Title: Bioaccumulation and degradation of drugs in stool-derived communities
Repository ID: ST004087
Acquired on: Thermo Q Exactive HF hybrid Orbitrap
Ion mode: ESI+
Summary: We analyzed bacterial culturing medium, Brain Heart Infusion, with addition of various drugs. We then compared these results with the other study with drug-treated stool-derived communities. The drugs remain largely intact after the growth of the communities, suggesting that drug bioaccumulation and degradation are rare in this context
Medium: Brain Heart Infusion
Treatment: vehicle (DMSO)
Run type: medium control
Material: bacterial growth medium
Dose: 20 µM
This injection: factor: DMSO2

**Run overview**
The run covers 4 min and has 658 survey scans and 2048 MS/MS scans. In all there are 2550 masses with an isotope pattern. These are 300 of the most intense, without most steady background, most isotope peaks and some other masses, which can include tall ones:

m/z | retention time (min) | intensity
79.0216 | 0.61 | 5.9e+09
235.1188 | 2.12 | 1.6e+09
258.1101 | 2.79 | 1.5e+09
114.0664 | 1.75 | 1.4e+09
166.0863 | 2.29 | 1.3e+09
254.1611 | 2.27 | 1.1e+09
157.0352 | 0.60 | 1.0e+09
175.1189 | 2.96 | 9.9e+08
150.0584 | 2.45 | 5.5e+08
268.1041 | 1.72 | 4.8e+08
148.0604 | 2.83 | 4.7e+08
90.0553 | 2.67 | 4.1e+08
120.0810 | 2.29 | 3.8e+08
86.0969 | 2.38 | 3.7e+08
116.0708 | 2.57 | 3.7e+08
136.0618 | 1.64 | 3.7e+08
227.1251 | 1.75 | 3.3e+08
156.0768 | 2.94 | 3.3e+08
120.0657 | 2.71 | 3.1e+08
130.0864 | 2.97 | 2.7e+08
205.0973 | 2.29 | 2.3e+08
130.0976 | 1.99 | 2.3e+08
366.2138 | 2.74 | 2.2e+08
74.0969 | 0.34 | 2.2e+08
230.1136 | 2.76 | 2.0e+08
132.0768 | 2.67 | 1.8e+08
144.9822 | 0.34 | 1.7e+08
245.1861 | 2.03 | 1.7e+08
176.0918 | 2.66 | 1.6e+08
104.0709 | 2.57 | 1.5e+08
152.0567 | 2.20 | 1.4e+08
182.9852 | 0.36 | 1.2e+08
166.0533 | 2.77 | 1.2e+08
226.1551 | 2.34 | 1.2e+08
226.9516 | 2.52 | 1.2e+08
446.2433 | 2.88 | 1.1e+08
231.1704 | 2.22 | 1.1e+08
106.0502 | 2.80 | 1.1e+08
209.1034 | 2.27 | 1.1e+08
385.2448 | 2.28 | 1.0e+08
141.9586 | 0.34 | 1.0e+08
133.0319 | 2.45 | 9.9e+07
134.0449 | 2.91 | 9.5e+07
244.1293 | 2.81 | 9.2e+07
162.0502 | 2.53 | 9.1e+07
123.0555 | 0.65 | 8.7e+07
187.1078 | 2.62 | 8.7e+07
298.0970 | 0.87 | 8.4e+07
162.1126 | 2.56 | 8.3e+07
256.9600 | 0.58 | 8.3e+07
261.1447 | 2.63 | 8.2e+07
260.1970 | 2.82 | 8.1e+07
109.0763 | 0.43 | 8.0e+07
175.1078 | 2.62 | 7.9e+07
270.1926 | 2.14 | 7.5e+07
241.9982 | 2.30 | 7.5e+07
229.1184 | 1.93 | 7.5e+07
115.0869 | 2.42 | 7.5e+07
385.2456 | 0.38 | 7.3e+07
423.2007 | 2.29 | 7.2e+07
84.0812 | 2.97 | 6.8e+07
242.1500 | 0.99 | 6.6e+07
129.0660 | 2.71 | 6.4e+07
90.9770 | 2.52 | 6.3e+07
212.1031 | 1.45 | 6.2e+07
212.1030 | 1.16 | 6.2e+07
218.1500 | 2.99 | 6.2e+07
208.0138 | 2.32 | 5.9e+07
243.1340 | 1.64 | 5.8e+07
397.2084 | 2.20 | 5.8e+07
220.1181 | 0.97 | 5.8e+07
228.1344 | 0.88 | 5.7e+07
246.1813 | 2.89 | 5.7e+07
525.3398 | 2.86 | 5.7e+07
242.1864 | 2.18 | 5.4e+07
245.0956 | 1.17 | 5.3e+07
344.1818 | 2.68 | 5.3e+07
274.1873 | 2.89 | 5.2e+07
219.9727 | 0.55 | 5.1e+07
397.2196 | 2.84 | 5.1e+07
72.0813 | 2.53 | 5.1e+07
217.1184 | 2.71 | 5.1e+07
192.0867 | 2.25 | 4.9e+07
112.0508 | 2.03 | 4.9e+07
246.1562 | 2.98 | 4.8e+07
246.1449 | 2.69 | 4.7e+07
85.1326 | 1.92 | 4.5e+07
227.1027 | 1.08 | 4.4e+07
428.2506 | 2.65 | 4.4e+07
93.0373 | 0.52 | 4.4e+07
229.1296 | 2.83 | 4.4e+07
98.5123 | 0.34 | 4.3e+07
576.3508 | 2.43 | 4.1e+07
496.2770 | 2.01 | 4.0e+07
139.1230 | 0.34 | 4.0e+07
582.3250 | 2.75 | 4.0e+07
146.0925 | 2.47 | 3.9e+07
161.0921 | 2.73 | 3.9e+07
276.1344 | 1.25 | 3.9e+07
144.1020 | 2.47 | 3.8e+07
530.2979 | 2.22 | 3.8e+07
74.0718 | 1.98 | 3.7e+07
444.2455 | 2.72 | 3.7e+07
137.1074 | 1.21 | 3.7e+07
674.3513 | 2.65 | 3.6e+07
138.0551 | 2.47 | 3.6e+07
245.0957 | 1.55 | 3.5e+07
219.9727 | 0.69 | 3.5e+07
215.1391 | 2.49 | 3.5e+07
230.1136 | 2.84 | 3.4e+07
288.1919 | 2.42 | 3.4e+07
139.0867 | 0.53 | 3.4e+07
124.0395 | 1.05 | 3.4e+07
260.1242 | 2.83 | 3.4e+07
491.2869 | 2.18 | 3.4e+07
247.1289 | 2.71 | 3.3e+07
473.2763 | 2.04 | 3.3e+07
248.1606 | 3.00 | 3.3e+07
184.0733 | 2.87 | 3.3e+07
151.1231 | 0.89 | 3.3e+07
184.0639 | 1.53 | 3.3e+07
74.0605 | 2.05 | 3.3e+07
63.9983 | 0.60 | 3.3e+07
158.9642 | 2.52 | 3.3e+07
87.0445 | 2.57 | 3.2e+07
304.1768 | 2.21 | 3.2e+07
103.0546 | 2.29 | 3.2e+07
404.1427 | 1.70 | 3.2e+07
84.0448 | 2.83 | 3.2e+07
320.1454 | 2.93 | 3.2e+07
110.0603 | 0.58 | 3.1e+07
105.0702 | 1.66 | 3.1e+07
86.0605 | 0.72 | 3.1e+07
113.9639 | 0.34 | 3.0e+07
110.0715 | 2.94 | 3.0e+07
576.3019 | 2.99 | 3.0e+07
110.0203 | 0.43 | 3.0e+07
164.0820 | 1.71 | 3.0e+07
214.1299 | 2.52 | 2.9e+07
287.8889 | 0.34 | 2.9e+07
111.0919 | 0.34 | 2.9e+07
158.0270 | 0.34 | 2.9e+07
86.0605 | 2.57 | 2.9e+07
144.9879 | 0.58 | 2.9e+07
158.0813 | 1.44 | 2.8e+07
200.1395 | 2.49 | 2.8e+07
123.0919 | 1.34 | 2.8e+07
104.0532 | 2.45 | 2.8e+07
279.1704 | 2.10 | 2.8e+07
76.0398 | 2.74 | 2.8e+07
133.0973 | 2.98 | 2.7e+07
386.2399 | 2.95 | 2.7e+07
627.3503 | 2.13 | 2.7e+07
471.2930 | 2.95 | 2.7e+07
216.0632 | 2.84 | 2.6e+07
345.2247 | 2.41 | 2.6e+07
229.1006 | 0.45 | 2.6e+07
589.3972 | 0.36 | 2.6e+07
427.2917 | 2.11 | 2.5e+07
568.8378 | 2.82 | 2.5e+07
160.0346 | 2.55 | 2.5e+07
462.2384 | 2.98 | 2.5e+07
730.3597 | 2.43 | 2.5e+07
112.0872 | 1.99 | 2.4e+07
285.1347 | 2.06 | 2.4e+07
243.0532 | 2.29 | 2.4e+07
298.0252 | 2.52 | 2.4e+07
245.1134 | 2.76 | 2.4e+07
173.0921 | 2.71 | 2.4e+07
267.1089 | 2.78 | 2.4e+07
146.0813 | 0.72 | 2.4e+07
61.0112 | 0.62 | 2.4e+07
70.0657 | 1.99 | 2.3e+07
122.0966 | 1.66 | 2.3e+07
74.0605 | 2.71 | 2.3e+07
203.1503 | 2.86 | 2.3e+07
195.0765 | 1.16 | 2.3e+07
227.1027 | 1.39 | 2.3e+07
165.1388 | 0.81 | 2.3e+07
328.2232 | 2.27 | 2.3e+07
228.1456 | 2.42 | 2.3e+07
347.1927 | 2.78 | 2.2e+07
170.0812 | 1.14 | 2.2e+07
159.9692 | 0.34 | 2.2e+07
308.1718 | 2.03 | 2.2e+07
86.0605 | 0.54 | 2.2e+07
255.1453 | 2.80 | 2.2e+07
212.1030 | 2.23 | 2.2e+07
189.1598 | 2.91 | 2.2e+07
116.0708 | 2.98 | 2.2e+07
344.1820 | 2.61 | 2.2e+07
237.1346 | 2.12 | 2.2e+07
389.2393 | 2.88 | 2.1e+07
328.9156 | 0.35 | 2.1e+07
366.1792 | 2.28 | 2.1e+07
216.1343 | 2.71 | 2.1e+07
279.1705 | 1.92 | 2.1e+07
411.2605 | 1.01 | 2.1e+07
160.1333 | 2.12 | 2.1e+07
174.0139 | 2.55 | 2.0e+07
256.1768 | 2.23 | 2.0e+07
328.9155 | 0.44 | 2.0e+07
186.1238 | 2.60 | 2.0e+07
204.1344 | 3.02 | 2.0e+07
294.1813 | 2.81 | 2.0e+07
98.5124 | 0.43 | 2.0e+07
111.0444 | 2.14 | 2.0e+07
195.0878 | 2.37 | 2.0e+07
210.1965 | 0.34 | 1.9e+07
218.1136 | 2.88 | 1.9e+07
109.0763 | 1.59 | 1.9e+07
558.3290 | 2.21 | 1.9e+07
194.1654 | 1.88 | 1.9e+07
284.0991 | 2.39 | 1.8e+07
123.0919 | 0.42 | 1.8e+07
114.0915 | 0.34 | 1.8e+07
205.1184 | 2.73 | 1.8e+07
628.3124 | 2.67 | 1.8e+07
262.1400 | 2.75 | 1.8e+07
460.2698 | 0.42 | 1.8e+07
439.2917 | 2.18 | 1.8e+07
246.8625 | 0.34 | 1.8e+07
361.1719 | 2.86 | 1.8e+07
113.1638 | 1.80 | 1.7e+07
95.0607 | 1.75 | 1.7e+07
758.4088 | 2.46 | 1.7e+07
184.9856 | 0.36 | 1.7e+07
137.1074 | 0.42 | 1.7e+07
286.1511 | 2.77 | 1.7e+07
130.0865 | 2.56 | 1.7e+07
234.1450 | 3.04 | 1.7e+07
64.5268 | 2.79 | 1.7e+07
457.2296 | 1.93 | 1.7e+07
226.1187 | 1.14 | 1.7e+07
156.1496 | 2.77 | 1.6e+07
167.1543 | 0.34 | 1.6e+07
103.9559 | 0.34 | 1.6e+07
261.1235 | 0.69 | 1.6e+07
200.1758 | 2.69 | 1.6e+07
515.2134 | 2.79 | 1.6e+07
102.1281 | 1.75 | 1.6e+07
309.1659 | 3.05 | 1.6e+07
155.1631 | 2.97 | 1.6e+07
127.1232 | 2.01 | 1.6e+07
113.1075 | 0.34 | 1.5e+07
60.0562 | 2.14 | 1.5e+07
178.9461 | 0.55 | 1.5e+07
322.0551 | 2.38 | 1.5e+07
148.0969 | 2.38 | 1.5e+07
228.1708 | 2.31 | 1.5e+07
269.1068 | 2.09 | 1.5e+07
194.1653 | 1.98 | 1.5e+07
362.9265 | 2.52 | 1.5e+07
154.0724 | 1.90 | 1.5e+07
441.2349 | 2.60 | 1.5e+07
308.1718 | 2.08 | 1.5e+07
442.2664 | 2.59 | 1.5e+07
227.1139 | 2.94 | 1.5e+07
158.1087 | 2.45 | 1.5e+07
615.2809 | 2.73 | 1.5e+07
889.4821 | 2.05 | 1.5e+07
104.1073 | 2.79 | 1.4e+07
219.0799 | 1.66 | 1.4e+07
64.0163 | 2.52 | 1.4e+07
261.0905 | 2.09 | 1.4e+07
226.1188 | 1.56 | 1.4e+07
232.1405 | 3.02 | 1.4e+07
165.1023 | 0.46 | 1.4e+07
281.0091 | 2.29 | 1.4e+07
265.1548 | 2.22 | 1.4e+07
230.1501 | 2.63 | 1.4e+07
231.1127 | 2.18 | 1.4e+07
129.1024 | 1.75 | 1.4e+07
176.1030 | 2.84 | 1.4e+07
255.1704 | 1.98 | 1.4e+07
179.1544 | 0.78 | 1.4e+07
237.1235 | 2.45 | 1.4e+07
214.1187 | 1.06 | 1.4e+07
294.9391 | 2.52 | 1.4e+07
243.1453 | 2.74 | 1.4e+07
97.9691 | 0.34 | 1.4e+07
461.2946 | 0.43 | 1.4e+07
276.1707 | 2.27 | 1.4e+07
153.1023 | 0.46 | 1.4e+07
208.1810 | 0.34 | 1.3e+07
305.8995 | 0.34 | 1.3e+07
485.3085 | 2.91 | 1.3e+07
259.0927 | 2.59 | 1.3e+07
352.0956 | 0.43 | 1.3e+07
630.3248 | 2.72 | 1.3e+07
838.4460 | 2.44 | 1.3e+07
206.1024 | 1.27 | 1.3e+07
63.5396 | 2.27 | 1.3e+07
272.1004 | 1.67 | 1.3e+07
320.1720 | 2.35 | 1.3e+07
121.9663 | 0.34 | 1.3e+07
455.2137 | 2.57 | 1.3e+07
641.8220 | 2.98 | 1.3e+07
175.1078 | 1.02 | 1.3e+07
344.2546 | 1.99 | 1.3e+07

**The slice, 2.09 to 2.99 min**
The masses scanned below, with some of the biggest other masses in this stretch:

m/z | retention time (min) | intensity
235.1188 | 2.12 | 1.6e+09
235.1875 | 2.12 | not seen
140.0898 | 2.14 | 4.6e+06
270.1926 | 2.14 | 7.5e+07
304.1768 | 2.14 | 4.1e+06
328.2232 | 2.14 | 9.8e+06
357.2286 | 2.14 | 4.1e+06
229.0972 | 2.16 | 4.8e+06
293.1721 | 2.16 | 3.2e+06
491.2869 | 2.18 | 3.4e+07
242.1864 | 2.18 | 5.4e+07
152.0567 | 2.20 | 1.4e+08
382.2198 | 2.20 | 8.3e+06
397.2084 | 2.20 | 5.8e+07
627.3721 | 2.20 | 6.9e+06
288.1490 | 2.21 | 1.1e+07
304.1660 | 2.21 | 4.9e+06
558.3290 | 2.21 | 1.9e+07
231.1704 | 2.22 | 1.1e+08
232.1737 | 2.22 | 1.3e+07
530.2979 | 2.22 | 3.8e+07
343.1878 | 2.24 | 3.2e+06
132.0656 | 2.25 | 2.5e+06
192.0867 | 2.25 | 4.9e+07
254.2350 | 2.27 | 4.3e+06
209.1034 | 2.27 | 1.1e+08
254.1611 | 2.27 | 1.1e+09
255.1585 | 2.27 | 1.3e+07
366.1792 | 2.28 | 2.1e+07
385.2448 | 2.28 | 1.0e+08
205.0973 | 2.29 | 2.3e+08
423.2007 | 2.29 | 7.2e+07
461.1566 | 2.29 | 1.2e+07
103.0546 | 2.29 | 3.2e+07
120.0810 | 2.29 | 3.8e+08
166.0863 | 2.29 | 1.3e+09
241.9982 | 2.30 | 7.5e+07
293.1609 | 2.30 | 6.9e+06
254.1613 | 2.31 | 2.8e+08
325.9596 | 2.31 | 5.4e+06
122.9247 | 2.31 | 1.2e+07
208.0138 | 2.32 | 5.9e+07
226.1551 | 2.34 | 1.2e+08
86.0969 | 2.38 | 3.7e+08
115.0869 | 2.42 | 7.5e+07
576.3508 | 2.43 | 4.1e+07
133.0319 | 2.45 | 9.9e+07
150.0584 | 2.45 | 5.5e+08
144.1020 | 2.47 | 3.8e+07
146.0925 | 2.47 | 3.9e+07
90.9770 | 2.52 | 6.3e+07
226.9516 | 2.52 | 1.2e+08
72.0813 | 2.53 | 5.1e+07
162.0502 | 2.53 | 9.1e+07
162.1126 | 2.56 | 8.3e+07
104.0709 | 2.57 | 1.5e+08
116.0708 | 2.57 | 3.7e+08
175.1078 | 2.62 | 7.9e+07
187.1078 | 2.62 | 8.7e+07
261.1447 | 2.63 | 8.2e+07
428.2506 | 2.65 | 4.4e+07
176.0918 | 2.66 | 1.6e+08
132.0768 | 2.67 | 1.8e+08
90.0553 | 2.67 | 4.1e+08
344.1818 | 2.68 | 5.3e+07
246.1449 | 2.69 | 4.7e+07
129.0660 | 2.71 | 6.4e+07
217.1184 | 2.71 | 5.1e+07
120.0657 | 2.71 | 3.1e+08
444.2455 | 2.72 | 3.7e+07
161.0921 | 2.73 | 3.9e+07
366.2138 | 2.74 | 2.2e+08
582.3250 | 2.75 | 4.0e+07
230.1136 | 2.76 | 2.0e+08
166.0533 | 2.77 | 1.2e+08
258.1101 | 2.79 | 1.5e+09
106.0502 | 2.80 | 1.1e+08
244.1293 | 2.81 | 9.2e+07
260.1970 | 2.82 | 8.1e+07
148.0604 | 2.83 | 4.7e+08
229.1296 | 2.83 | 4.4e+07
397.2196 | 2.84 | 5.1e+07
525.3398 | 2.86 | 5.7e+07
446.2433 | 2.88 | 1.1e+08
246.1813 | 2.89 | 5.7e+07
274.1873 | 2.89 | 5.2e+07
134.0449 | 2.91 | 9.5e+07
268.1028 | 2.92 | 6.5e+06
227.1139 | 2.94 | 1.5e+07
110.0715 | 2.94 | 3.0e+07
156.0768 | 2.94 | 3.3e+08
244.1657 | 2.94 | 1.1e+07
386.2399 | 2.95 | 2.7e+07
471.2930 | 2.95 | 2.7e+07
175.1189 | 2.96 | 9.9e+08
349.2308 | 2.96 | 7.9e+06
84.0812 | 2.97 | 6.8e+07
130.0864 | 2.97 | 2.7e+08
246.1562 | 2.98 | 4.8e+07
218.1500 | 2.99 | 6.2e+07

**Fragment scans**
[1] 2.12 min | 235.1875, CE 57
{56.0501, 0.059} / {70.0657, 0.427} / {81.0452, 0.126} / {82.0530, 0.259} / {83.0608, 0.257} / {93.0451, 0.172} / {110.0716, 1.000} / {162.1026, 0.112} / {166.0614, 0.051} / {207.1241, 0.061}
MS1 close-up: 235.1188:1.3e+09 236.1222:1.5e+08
Unassigned. The spectrum may be mixed.

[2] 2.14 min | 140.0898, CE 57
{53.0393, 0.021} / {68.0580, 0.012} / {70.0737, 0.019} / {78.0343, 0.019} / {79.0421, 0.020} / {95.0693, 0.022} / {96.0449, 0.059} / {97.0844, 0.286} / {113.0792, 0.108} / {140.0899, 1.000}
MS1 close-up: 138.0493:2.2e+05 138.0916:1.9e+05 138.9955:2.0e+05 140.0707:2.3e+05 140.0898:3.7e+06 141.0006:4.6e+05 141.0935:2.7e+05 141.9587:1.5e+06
Best ion formula, uncertain: C7H11N2O+. What was isolated is the M+1 isotope of that ion.

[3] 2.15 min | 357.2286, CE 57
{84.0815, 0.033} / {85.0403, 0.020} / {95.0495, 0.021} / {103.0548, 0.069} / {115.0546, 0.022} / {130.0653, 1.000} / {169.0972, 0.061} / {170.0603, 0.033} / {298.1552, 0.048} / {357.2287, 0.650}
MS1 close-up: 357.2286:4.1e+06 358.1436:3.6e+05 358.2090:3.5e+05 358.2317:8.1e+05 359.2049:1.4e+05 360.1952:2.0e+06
Best ion formula, uncertain: C20H29N4O2+.
Annotated peaks:
  103.0548 = C8H7+
  130.0653 = C9H8N+
  169.0972 = C8H13N2O2+
  298.1552 = C17H20N3O2+
  357.2287 = C20H29N4O2+ precursor

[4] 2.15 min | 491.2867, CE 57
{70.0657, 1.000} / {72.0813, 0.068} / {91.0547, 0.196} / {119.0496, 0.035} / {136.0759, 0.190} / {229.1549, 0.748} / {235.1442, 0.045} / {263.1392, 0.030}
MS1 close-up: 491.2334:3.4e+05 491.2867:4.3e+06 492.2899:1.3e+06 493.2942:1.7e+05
Best ion formula, uncertain: C25H39N4O6+.
Annotated peaks:
  70.0657 = C4H8N+
  72.0813 = C4H10N+
  91.0547 = C7H7+
  136.0759 = C8H10NO+
  229.1549 = C11H21N2O3+
  235.1442 = C13H19N2O2+

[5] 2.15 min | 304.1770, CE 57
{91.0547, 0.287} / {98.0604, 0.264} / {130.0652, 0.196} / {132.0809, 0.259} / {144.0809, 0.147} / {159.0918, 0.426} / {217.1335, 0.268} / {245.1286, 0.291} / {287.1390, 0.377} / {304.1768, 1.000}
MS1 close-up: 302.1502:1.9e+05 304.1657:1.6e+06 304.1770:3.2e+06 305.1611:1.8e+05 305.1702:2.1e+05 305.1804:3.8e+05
Tentatively N=C(N)NCCCC1NC(=O)C(Cc2ccccc2)NC1=O or a related isomer (C15H21N5O2, [M+H]+). A better scan would help confirm this.
Annotated peaks:
  91.0547 = C7H7+
  98.0604 = C5H8NO+
  130.0652 = C9H8N+
  132.0809 = C9H10N+
  144.0809 = C10H10N+
  159.0918 = C10H11N2+
  217.1335 = C13H17N2O+
  245.1286 = C14H17N2O2+
  304.1768 = C15H22N5O2+ precursor

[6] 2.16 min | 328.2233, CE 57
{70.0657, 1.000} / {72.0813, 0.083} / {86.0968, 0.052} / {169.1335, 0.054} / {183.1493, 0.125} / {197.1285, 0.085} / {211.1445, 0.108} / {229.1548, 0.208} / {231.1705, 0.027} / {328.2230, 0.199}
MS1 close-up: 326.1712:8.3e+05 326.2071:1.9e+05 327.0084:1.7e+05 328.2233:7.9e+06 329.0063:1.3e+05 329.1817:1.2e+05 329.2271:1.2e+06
Tentatively Diprotin B, CC(C)CC(NC(=O)C1CCCN1C(=O)C(N)C(C)C)C(=O)O or a related isomer (C16H29N3O4, [M+H]+).
Annotated peaks:
  70.0657 = C4H8N+
  72.0813 = C4H10N+
  86.0968 = C5H12N+
  169.1335 = C9H17N2O+
  183.1493 = C10H19N2O+
  197.1285 = C10H17N2O2+
  211.1445 = C11H19N2O2+
  229.1548 = C11H21N2O3+
  328.2230 = C16H30N3O4+ precursor
Structure candidates for C16H29N3O4 [M+H]+, most likely first:
  Diprotin B, CC(C)CC(NC(=O)C1CCCN1C(=O)C(N)C(C)C)C(=O)O 30%
  CCC(C)C(NC(=O)C1CCCN1C(=O)C(N)C(C)C)C(=O)O 11%
  something else 59%

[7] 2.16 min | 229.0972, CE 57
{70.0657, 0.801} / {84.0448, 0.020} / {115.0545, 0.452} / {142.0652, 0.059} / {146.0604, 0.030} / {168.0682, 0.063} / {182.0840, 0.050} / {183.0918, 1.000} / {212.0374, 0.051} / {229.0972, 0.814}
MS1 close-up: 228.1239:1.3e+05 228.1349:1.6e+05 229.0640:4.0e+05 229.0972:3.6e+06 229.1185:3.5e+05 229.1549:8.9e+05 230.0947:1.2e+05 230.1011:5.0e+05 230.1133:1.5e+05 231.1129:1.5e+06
Likely formula C13H12N2O2 ([M+H]+, ion C13H13N2O2+).
Annotated peaks:
  70.0657 = C4H8N+
  115.0545 = C9H7+
  142.0652 = C10H8N+
  183.0918 = C12H11N2+
  229.0972 = C13H13N2O2+ precursor
Structure candidates for C13H12N2O2 [M+H]+, most likely first:
  CC1=NC(C(=O)O)Cc2c1[nH]c1ccccc21 31%
  something else 69%

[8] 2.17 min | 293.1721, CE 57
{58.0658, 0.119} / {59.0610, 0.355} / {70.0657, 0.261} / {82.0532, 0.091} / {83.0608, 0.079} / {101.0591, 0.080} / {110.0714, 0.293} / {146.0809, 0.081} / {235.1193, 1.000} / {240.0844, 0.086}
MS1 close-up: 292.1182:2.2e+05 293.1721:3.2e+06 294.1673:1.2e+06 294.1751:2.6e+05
Candidate ion formulas, none certain: C13H21N6O2+ 0.58. Top candidate: [M+H]+ of C13H20N6O2. If C13H21N6O2+: fragment formulas: 235.1193 C11H15N4O2+, 110.0714 C5H8N3+, 101.0591 C5H9O2+, 83.0608 C4H7N2+, 70.0657 C4H8N+, 59.0610 C2H7N2+, 58.0658 C3H8N+.

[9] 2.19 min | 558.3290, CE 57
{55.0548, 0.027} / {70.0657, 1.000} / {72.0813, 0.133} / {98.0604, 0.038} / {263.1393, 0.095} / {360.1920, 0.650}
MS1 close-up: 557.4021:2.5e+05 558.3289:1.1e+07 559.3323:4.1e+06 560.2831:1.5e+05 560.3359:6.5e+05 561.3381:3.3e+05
Likely CC(C)C(N)C(=O)NC(C(=O)N1CCCC1C(=O)N1CCCC1C(=O)NC(Cc1ccccc1)C(=O)O)C(C)C or a close isomer (C29H43N5O6, [M+H]+). Class: Polypeptides.
Annotated peaks:
  70.0657 = C4H8N+
  72.0813 = C4H10N+
  263.1393 = C14H19N2O3+
  360.1920 = C19H26N3O4+

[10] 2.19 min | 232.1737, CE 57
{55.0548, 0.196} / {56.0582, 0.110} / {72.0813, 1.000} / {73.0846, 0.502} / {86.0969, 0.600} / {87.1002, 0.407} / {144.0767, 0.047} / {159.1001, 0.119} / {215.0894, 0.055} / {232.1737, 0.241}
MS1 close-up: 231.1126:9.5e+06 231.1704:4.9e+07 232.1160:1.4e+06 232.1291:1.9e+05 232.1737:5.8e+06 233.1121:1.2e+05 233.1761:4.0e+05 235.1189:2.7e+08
Tentatively H-Ile-Val-OH, CCC(C)C(N)C(=O)NC(C(=O)O)C(C)C or a related isomer (C11H22N2O3, [M+H]+). Class: Carboxylic acids and derivatives. What was isolated is the M+1 isotope of that ion.

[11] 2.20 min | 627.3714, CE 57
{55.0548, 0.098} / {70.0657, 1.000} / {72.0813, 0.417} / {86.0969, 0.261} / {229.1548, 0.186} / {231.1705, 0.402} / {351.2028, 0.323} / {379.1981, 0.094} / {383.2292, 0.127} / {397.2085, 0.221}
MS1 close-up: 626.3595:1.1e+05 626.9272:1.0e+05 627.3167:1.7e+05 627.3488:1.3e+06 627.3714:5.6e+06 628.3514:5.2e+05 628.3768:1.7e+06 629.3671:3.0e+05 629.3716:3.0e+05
Best ion formula, uncertain: C29H51N6O9+. This spectrum alone may not be enough to confirm it.
Annotated peaks:
  55.0548 = C4H7+
  70.0657 = C4H8N+
  72.0813 = C4H10N+
  86.0969 = C5H12N+
  229.1548 = C11H21N2O3+
  231.1705 = C11H23N2O3+
  397.2085 = C18H29N4O6+
Structure candidates for C29H50N6O9 [M+H]+, most likely first:
  CCC(C)C(NC(=O)C1CCCN1C(=O)C(N)C(C)C)C(=O)NC(C(=O)N1CCCC1C(=O)NC(C(=O)O)C(C)O)C(C)O 21%
  CC(C)CC(NC(=O)C1CCCN1C(=O)C(N)C(C)C)C(=O)NC(C(=O)N1CCCC1C(=O)NC(C(=O)O)C(C)O)C(C)O (in silico) 3%
  something else 76%

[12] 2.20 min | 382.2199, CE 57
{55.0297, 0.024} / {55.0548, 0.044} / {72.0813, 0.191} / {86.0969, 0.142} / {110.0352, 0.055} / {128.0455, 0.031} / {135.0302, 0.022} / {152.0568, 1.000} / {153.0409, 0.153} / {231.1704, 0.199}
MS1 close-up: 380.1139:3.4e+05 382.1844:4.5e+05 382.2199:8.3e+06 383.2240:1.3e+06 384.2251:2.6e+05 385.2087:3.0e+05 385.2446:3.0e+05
Fragments with one fitting formula: 110.0352 C4H4N3O+, 86.0969 C5H12N+, 72.0813 C4H10N+.

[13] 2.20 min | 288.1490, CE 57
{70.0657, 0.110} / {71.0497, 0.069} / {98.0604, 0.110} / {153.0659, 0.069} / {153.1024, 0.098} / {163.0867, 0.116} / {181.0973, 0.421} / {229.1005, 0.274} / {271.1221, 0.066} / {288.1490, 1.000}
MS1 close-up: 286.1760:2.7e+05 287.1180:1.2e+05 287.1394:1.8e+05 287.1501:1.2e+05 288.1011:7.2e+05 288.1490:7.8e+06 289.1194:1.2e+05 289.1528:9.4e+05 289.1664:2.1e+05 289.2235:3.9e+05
Likely formula C11H21N5O2S ([M+H]+, ion C11H22N5O2S+).
Annotated peaks:
  70.0657 = C4H8N+
  71.0497 = C4H7O+
  98.0604 = C5H8NO+
  153.0659 = C7H9N2O2+
  153.1024 = C8H13N2O+
  163.0867 = C9H11N2O+
  181.0973 = C9H13N2O2+
  229.1005 = C10H17N2O2S+
  288.1490 = C11H22N5O2S+ precursor
Structure candidates for C11H21N5O2S [M+H]+, most likely first:
  CSCCC1NC(=O)C(CCCNC(=N)N)NC1=O (in silico) 18%
  something else 82%

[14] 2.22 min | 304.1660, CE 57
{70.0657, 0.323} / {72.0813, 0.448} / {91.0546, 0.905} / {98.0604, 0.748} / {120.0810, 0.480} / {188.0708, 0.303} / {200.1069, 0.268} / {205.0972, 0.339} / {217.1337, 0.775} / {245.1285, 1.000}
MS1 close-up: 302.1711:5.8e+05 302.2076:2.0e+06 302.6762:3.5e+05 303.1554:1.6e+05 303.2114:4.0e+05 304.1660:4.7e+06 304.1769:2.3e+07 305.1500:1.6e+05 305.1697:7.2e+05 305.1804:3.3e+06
Best ion formula, uncertain: C16H22N3O3+. Another ion of the same compound would help confirm this. The spectrum may be mixed.
Annotated peaks:
  70.0657 = C4H8N+
  72.0813 = C4H10N+
  91.0546 = C7H7+
  98.0604 = C5H8NO+
  120.0810 = C8H10N+
  188.0708 = C11H10NO2+
  200.1069 = C13H14NO+
  205.0972 = C11H13N2O2+
  217.1337 = C13H17N2O+
  245.1285 = C14H17N2O2+

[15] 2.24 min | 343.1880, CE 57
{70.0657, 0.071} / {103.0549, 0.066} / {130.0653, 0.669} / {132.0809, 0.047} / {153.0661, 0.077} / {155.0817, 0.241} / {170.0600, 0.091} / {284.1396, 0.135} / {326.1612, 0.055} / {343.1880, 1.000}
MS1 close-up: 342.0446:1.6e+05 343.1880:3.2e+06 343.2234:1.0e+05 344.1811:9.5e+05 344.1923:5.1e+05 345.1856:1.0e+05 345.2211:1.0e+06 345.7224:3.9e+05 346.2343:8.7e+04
Tentatively NC(N)=NCCCC1NC(=O)C(Cc2c[nH]c3ccccc23)NC1=O or a related isomer (C17H22N6O2, [M+H]+). Class: Indoles and derivatives.
Annotated peaks:
  70.0657 = C4H8N+
  103.0549 = C8H7+
  130.0653 = C9H8N+
  132.0809 = C9H10N+
  153.0661 = C7H9N2O2+
  155.0817 = C7H11N2O2+
  170.0600 = C11H8NO+
  284.1396 = C16H18N3O2+
  326.1612 = C17H20N5O2+
  343.1880 = C17H23N6O2+ precursor

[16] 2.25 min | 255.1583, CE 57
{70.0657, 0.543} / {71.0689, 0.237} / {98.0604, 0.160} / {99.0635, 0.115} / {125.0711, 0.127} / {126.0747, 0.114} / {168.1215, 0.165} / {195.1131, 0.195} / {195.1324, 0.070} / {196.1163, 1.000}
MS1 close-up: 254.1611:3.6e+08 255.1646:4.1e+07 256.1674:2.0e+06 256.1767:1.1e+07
Fragments with one fitting formula: 70.0657 C4H8N+. Possible markers: 70.0657 (proline immonium). The spectrum may be mixed.

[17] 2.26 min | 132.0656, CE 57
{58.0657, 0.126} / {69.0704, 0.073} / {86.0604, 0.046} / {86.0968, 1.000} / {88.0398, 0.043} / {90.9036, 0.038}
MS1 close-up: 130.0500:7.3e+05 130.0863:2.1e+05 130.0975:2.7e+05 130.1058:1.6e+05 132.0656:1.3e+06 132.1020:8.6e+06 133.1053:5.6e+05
Best ion formula, uncertain: C5H10NO3+. May be an in-source fragment. Much of the strong signal is not assigned to this ion. The spectrum may be mixed.

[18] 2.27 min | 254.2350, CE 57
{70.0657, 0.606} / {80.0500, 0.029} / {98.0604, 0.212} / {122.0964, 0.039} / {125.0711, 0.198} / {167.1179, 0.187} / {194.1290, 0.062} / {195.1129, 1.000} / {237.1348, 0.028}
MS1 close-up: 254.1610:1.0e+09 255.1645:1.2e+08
No confident match or formula. The spectrum may be mixed.

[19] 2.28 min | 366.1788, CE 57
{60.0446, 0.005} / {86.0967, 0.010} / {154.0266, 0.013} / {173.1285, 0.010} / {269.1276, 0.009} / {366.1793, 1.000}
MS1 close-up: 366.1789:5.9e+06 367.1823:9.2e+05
Tentatively Leu-Val-Pro, CC(C)CC(N)C(=O)NC(C(=O)N1CCCC1C(=O)O)C(C)C or a related isomer (C16H29N3O4, [M+K]+). Class: Carboxylic acids and derivatives. Another ion of the same compound would help confirm this.
Annotated peaks:
  60.0446 = C2H6NO+
  86.0967 = C5H12N+
  154.0266 = C5H9KNO2+
  173.1285 = C8H17N2O2+
  269.1276 = C11H22KN2O3+
  366.1793 = C16H29KN3O4+ precursor

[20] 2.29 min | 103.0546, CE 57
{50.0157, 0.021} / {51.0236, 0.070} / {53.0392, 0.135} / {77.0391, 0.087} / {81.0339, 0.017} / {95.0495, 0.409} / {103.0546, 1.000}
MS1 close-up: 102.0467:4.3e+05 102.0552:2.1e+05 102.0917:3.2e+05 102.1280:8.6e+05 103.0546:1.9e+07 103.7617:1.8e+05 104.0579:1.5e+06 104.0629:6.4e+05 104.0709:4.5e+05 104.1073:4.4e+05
Composition C8H7+; not identified further.

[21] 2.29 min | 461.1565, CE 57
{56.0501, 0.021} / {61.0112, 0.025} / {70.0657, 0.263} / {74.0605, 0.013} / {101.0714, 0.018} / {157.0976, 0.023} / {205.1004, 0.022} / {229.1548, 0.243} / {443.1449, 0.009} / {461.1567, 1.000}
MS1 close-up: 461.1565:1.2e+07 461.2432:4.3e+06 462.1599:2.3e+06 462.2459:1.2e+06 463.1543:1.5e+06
Fragments with one fitting formula: 157.0976 C7H13N2O2+, 101.0714 C4H9N2O+, 70.0657 C4H8N+, 56.0501 C3H6N+. Possible markers: 70.0657 (proline immonium). Candidate ion formulas, none certain: C23H29N2O4S2+ 0.48; C15H25N8O7S+ 0.16.

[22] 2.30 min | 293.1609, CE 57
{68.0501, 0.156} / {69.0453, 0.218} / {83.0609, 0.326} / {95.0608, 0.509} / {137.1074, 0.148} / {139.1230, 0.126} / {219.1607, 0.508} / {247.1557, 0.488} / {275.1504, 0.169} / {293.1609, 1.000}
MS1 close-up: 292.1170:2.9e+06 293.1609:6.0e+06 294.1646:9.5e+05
Composition C14H21N4O3+; not identified further. Class: Carboxylic acids and derivatives. A better scan would help confirm this.
Annotated peaks:
  68.0501 = C4H6N+
  69.0453 = C3H5N2+
  83.0609 = C4H7N2+
  95.0608 = C5H7N2+
  137.1074 = C8H13N2+
  139.1230 = C8H15N2+
  219.1607 = C12H19N4+
  247.1557 = C13H19N4O+
  275.1504 = C14H19N4O2+
  293.1609 = C14H21N4O3+ precursor

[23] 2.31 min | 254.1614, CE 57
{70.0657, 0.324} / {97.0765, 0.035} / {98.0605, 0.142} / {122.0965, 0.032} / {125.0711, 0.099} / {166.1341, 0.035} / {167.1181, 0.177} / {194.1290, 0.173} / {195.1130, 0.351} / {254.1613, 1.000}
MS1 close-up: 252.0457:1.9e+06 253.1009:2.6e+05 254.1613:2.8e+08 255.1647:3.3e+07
Tentatively Verpacamide A, NC(N)=NCCCC1NC(=O)C2CCCN2C1=O or a related isomer (C11H19N5O2, [M+H]+). Class: Carboxylic acids and derivatives.
Annotated peaks:
  70.0657 = C4H8N+
  97.0765 = C5H9N2+
  98.0605 = C5H8NO+
  122.0965 = C8H12N+
  125.0711 = C6H9N2O+
  166.1341 = C9H16N3+
  167.1181 = C9H15N2O+
  194.1290 = C10H16N3O+
  195.1130 = C10H15N2O2+
  254.1613 = C11H20N5O2+ precursor

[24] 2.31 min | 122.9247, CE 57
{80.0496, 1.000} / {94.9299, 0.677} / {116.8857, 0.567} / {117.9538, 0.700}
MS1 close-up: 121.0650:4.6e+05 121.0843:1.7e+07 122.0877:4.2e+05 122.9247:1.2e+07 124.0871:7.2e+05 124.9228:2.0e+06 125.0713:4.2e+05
Likely inorganic or metal-containing ion.

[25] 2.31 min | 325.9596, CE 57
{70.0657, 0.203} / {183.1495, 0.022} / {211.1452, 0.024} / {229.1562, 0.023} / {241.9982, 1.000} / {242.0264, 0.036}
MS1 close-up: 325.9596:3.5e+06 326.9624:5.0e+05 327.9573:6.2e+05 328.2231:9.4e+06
Fragments with one fitting formula: 70.0657 C4H8N+. Possible markers: 70.0657 (proline immonium). Candidate ion formulas, none certain: C6H11KNO8P2+ 0.12.

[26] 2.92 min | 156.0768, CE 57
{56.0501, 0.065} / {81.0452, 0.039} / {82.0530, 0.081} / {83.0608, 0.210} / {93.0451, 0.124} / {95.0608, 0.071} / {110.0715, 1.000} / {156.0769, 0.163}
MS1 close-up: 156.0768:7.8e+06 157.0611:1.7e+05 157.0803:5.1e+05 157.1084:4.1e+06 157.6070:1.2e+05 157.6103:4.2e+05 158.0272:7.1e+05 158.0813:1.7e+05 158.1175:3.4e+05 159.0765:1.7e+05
Neutral formula C6H9N3O2 ([M+H]+); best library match histidine, SMILES NC(Cc1cnc[nH]1)C(=O)O.
Annotated peaks:
  56.0501 = C3H6N+
  81.0452 = C4H5N2+
  83.0608 = C4H7N2+
  93.0451 = C5H5N2+
  95.0608 = C5H7N2+
  110.0715 = C5H8N3+ histidine immonium
  156.0769 = C6H10N3O2+ precursor

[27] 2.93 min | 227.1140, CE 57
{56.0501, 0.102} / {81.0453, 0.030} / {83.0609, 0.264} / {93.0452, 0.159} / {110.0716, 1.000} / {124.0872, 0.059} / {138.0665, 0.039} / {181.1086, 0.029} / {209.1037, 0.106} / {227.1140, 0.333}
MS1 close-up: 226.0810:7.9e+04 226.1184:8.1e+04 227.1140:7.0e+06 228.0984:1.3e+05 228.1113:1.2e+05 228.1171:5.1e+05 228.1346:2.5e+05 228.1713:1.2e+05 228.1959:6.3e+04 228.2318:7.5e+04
Composition C9H15N4O3+; not identified further. Class: Carboxylic acids and derivatives.
Annotated peaks:
  56.0501 = C3H6N+
  83.0609 = C4H7N2+
  93.0452 = C5H5N2+
  110.0716 = C5H8N3+
  124.0872 = C6H10N3+
  209.1037 = C9H13N4O2+
  227.1140 = C9H15N4O3+ precursor

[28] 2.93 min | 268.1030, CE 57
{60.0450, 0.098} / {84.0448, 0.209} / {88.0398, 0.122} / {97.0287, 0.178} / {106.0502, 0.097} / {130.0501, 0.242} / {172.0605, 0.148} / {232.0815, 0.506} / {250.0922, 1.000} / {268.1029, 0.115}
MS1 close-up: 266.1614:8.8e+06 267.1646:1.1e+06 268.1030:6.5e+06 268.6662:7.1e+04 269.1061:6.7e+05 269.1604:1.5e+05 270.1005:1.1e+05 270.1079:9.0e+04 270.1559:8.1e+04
Likely formula C9H17NO8 ([M+H]+, ion C9H18NO8+).
Annotated peaks:
  60.0450 = C2H6NO+
  84.0448 = C4H6NO+
  88.0398 = C3H6NO2+
  97.0287 = C5H5O2+
  106.0502 = C3H8NO3+
  130.0501 = C5H8NO3+
  172.0605 = C7H10NO4+
  232.0815 = C9H14NO6+
  250.0922 = C9H16NO7+
  268.1029 = C9H18NO8+ precursor
Structure candidates for C9H17NO8 [M+H]+, most likely first:
  N-(1-Deoxy-1-fructosyl)serine, O=C(O)C(CO)NCC1(O)OC(CO)C(O)C1O 11%
  something else 89%

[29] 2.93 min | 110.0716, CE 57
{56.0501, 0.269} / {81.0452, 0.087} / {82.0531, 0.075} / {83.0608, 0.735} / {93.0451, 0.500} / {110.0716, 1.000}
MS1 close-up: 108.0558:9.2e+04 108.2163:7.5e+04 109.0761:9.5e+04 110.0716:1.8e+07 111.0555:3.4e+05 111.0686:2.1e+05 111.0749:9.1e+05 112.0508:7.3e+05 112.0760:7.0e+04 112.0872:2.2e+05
Elutes with scan 26, which has this ion among its fragments, so it may be a piece formed before the scan. Without that clue: Composition C5H8N3+; not identified further. May be an in-source fragment.
Annotated peaks:
  56.0501 = C3H6N+
  81.0452 = C4H5N2+
  83.0608 = C4H7N2+
  93.0451 = C5H5N2+
  110.0716 = C5H8N3+ precursor

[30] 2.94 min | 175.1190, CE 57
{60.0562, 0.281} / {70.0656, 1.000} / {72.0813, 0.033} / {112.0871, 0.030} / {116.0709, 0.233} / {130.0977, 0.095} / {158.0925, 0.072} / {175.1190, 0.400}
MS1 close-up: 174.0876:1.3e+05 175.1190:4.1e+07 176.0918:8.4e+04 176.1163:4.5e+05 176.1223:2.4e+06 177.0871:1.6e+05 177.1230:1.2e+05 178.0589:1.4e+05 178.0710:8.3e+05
[M+H]+ of Arginine (C6H14N4O2); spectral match. N=C(N)NCCCC(N)C(=O)O. (Carboxylic acids and derivatives).
Annotated peaks:
  70.0656 = C4H8N+
  72.0813 = C4H10N+
  112.0871 = C5H10N3+
  116.0709 = C5H10NO2+
  130.0977 = C5H12N3O+
  158.0925 = C6H12N3O2+
  175.1190 = C6H15N4O2+ precursor

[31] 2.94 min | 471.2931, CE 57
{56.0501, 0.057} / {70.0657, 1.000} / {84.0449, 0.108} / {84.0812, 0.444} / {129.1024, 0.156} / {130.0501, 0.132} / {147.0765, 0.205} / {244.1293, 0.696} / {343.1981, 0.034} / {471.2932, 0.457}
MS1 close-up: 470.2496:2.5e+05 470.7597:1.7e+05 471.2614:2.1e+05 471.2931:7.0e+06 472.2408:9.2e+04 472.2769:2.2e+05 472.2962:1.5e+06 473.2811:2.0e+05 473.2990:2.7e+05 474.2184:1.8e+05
Likely formula C21H38N6O6 ([M+H]+, ion C21H39N6O6+). Class: Carboxylic acids and derivatives.
Annotated peaks:
  56.0501 = C3H6N+
  70.0657 = C4H8N+
  84.0449 = C4H6NO+
  84.0812 = C5H10N+
  129.1024 = C6H13N2O+
  130.0501 = C5H8NO3+
  147.0765 = C5H11N2O3+
  244.1293 = C10H18N3O4+
  471.2932 = C21H39N6O6+ precursor
Structure candidates for C21H38N6O6 [M+H]+, most likely first:
  CC(C)C(NC(=O)C(N)CCCCN)C(=O)N1CCCC1C(=O)NC(CCC(N)=O)C(=O)O (in silico) 20%
  something else 80%

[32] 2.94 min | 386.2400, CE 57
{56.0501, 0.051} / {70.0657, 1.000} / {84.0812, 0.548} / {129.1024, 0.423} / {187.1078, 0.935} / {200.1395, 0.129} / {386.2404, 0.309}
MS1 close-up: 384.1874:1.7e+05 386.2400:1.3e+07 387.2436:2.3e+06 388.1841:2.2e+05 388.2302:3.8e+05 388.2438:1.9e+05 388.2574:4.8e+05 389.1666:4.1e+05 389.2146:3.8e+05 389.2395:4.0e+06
Likely formula C17H31N5O5 ([M+H]+, ion C17H32N5O5+). Class: Polypeptides.
Annotated peaks:
  56.0501 = C3H6N+
  70.0657 = C4H8N+
  84.0812 = C5H10N+
  129.1024 = C6H13N2O+
  187.1078 = C8H15N2O3+
  200.1395 = C9H18N3O2+
  386.2404 = C17H32N5O5+ precursor
Structure candidates for C17H31N5O5 [M+H]+, most likely first:
  CC(NC(=O)C1CCCN1C(=O)C(C)NC(=O)C(N)CCCCN)C(=O)O (in silico) 14%
  CC(N)C(=O)NC(CCCCN)C(=O)N1CCCC1C(=O)NC(C)C(=O)O (in silico) 3%
  something else 83%

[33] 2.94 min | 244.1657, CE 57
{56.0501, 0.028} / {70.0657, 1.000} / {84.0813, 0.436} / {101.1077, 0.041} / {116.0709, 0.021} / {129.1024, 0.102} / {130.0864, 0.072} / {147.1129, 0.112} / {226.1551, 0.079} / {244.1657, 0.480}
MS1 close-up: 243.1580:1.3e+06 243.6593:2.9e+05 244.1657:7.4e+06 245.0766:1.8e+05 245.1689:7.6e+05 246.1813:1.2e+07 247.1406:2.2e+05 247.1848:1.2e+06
Composition C11H22N3O3+; not identified further. Class: Carboxylic acids and derivatives.
Annotated peaks:
  70.0657 = C4H8N+
  84.0813 = C5H10N+
  101.1077 = C5H13N2+
  129.1024 = C6H13N2O+
  130.0864 = C6H12NO2+
  147.1129 = C6H15N2O2+
  226.1551 = C11H20N3O2+
  244.1657 = C11H22N3O3+ precursor

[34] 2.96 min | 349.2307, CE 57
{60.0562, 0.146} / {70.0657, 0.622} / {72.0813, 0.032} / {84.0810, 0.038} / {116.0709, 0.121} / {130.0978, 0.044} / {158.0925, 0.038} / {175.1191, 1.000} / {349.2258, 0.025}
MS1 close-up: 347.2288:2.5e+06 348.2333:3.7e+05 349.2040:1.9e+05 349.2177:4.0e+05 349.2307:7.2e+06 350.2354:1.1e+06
Elutes with scan 30, and together they fit one molecule, C6H14N4O2, as [M+H]+ there and [2M+H]+ here. That would make the ion C12H29N8O4+.
Annotated peaks:
  70.0657 = C4H8N+
  116.0709 = C5H10NO2+
  130.0978 = C5H12N3O+
  175.1191 = C6H15N4O2+

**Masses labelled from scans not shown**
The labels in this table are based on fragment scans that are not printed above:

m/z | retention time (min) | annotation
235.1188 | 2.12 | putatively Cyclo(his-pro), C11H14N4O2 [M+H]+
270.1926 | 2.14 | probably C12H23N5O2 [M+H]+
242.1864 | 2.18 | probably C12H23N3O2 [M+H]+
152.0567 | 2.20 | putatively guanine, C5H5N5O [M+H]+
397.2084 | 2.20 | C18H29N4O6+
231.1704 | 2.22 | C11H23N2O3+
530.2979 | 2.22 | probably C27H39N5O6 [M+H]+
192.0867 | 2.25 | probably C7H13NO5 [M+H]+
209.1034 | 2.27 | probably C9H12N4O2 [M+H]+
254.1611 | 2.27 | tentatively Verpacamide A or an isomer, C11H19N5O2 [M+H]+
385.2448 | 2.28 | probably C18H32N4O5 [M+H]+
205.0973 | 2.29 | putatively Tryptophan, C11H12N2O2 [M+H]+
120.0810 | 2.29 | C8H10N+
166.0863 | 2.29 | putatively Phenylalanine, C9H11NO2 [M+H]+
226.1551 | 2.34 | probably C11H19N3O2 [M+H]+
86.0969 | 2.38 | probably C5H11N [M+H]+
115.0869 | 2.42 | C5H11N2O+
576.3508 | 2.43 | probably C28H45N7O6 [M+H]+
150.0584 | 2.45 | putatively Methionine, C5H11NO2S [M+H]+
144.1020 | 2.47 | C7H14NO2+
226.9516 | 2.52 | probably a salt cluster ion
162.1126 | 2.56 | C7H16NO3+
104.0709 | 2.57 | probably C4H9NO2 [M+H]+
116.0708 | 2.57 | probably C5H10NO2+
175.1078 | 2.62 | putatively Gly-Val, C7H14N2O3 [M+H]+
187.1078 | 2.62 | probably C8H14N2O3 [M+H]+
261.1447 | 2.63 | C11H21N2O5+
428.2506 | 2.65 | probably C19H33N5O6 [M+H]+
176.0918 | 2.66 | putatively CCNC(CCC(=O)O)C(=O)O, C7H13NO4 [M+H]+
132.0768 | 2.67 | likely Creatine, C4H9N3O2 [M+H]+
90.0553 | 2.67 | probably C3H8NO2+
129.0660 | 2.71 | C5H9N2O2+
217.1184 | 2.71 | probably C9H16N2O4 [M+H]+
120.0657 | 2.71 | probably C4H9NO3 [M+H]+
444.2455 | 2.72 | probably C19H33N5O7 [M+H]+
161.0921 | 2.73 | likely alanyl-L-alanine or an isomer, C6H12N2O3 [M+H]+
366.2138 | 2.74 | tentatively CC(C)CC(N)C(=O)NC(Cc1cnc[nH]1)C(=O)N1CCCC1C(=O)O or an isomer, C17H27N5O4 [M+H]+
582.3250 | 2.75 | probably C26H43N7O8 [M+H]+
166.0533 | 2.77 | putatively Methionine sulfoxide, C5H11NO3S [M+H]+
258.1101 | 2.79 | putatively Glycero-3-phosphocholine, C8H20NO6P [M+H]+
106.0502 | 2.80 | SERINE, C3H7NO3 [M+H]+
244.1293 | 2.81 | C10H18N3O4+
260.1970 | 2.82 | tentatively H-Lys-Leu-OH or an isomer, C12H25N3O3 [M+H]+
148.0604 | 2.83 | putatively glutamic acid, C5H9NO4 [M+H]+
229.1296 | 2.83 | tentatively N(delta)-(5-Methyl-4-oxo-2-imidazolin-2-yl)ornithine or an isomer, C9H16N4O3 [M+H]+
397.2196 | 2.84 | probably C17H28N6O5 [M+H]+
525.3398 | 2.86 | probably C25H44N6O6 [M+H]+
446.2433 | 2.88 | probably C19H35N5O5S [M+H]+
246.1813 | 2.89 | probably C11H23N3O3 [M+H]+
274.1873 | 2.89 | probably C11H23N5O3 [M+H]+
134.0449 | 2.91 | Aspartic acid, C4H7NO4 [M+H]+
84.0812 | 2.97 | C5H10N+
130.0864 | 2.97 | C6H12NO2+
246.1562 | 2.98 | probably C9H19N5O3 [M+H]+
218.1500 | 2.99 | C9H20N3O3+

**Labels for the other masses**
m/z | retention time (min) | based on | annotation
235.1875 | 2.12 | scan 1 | unassigned
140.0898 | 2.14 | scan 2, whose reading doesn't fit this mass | unassigned
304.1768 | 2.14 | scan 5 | tentatively N=C(N)NCCCC1NC(=O)C(Cc2ccccc2)NC1=O or an isomer, C15H21N5O2 [M+H]+
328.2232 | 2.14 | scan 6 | tentatively Diprotin B or an isomer, C16H29N3O4 [M+H]+
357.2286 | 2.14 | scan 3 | tentatively C20H29N4O2+
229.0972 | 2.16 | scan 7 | probably C13H12N2O2 [M+H]+
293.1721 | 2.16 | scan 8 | unassigned
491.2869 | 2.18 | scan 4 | tentatively C25H39N4O6+
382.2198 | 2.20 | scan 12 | unassigned
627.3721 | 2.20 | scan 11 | tentatively C29H51N6O9+
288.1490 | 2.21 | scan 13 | probably C11H21N5O2S [M+H]+
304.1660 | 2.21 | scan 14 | tentatively C16H22N3O3+ (the spectrum may be mixed)
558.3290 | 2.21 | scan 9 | likely CC(C)C(N)C(=O)NC(C(=O)N1CCCC1C(=O)N1CCCC1C(=O)NC(Cc1ccccc1)C(=O)O)C(C)C or an isomer, C29H43N5O6 [M+H]+
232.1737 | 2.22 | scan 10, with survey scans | probably an isotope peak of 231.1704
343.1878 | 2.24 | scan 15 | tentatively NC(N)=NCCCC1NC(=O)C(Cc2c[nH]c3ccccc23)NC1=O or an isomer, C17H22N6O2 [M+H]+
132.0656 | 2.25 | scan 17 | tentatively C5H10NO3+ (the spectrum may be mixed)
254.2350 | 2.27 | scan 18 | unassigned
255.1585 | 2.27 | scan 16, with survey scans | probably an isotope peak of 254.1611
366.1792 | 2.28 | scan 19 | tentatively Leu-Val-Pro or an isomer, C16H29N3O4 [M+K]+
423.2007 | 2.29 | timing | probably [M+K]+ of the molecule that gives 385.2448 (C18H32N4O5)
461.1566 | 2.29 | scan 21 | unassigned
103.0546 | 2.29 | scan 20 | probably C8H7+
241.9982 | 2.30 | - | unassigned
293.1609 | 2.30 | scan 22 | probably C14H21N4O3+
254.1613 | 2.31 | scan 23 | tentatively Verpacamide A or an isomer, C11H19N5O2 [M+H]+
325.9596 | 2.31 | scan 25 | unassigned
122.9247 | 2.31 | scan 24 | probably an inorganic or metal-containing ion
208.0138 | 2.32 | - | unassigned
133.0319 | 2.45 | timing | probably [M+H-NH3]+ of the molecule that gives 150.0584 (putatively Methionine)
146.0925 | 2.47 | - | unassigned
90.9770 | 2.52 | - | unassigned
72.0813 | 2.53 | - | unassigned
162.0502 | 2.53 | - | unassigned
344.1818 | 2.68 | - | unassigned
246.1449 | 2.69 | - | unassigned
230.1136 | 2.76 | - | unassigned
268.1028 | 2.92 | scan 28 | probably C9H17NO8 [M+H]+
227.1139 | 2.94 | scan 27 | C9H15N4O3+
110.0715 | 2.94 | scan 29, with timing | C5H8N3+, probably an in-source fragment of the molecule that gives 156.0768 (putatively histidine)
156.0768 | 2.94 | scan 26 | putatively histidine, C6H9N3O2 [M+H]+
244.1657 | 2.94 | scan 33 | C11H22N3O3+
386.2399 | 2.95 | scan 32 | probably C17H31N5O5 [M+H]+
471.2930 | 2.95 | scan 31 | probably C21H38N6O6 [M+H]+
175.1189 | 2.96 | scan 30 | putatively Arginine, C6H14N4O2 [M+H]+
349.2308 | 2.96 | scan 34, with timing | probably [2M+H]+ of the molecule that gives 175.1189 (putatively Arginine)

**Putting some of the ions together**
- At 2.28 min, 2 masses probably come from one molecule, C18H32N4O5: 385.2448 [M+H]+ and 423.2007 [M+K]+.
- At 2.45 min, 2 masses probably come from one molecule, putatively Methionine (C5H11NO2S): 150.0584 [M+H]+ and 133.0319 [M+H-NH3]+.
- At 2.94 min, 2 masses probably come from one molecule, putatively histidine (C6H9N3O2): 156.0768 [M+H]+ and 110.0715 fragment.
- At 2.96 min, 2 masses probably come from one molecule, putatively Arginine (C6H14N4O2): 175.1189 [M+H]+ and 349.2308 [2M+H]+.